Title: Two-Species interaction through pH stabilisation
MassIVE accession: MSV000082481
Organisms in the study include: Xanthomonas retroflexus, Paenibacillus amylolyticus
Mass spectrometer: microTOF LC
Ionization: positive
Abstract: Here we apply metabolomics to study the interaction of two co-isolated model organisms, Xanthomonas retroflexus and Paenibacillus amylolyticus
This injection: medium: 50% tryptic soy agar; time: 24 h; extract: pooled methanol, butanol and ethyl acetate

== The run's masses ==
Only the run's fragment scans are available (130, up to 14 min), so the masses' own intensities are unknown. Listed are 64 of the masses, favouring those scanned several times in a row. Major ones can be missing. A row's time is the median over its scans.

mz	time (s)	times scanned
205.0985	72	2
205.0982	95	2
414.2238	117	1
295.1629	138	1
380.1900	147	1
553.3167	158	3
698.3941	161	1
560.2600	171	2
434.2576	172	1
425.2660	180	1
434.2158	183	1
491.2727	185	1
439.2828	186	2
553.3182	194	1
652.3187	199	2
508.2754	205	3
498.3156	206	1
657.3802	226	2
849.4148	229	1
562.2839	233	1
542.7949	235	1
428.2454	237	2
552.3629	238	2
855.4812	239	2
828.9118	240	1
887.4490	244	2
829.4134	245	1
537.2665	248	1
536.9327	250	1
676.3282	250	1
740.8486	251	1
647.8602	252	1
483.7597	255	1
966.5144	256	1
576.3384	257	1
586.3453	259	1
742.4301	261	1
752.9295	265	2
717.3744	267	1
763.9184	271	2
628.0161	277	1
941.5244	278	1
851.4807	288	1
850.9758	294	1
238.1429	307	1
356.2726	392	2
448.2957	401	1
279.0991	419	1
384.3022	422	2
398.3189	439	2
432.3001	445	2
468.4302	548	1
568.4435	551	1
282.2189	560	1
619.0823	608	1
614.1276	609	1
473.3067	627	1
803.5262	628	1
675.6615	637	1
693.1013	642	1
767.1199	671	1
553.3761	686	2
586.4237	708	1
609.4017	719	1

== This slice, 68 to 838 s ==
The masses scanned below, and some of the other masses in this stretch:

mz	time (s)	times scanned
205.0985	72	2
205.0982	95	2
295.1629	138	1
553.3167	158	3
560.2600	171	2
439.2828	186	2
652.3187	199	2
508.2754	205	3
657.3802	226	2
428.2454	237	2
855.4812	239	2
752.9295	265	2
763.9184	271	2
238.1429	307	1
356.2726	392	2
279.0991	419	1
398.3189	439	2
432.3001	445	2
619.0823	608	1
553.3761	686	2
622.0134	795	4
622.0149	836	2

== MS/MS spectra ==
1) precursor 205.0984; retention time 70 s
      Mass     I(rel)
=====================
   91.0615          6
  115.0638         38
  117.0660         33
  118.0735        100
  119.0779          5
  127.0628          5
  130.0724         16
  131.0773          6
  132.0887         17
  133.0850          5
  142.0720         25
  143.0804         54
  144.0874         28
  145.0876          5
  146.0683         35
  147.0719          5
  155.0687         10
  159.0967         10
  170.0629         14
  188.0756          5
Ion formula C11H13N2O2+; adduct and structure open.

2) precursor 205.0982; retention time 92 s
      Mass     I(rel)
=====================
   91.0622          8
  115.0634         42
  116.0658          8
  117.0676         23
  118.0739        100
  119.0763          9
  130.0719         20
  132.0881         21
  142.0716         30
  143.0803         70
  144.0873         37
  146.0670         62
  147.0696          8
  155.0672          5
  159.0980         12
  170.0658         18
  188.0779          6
Ion formula C11H13N2O2+; adduct and structure open.

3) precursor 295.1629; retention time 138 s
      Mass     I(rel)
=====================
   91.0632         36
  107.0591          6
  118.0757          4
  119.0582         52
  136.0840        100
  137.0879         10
[M+H]+ of C15H22N2O4; a weak lead is H-Tyr-Ile-OH, CCC(C)C(NC(=O)C(N)Cc1ccc(O)cc1)C(=O)O or something close to it. A better scan would help confirm this.
Structure candidates for C15H22N2O4 [M+H]+, most likely first:
H-Tyr-Ile-OH, CCC(C)C(NC(=O)C(N)Cc1ccc(O)cc1)C(=O)O 0.20
H-Tyr-Leu-OH, CC(C)CC(NC(=O)C(N)Cc1ccc(O)cc1)C(=O)O 0.10
other 0.70

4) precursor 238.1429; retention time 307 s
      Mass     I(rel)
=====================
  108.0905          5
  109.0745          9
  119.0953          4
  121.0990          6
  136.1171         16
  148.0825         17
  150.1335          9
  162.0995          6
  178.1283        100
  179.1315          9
Best ion formula, uncertain: C13H20NO3+. A better scan would help confirm this. Much of the strong signal is not assigned to this ion.

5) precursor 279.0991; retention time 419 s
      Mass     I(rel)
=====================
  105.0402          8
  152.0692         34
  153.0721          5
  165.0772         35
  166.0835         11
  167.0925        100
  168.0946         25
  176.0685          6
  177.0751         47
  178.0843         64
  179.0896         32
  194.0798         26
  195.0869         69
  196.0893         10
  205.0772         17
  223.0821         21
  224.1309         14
Best ion formula, uncertain: C18H15O3+. A better scan would help confirm this. Much of the strong signal is not assigned to this ion.

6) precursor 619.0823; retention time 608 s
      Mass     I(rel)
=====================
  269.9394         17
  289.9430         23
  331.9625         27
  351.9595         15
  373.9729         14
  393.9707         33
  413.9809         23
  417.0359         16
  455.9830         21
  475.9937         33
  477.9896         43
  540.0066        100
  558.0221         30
Reads as inorganic or metal-containing ion.

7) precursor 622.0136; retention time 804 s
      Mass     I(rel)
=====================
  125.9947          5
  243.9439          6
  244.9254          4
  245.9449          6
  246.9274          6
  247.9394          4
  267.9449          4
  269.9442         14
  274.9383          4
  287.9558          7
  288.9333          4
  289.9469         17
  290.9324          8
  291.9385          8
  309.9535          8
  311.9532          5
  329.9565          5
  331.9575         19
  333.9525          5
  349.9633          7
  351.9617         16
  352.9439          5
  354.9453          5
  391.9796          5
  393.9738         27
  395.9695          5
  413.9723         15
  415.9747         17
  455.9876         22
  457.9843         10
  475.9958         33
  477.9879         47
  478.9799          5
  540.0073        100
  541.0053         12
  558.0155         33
Reads as inorganic or metal-containing ion. A better scan would help confirm this.

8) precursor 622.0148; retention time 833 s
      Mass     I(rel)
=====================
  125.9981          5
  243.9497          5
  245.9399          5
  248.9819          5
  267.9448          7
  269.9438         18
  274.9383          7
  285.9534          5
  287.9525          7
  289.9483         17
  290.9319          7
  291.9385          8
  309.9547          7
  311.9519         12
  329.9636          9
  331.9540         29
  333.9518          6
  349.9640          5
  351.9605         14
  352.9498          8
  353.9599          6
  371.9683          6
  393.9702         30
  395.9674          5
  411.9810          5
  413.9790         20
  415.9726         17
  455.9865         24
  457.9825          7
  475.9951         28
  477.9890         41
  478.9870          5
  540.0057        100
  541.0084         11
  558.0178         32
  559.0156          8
Reads as inorganic or metal-containing ion. A better scan would help confirm this.

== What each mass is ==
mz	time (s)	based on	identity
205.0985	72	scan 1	probably C11H13N2O2+
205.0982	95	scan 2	probably C11H13N2O2+
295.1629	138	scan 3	tentatively H-Tyr-Ile-OH or an isomer, C15H22N2O4 [M+H]+
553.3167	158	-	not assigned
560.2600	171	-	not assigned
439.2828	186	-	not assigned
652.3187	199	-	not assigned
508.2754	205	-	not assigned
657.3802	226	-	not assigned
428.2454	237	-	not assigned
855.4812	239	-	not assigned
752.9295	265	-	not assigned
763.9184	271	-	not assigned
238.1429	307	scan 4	tentatively C13H20NO3+ (the spectrum may be mixed)
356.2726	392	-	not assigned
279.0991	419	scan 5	tentatively C18H15O3+ (the spectrum may be mixed)
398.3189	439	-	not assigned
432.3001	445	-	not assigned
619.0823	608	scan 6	probably an inorganic or metal-containing ion
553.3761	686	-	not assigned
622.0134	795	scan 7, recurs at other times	probably an inorganic or metal-containing ion (perhaps background, or a peak's tail)
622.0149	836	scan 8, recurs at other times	probably an inorganic or metal-containing ion (perhaps background, or a peak's tail)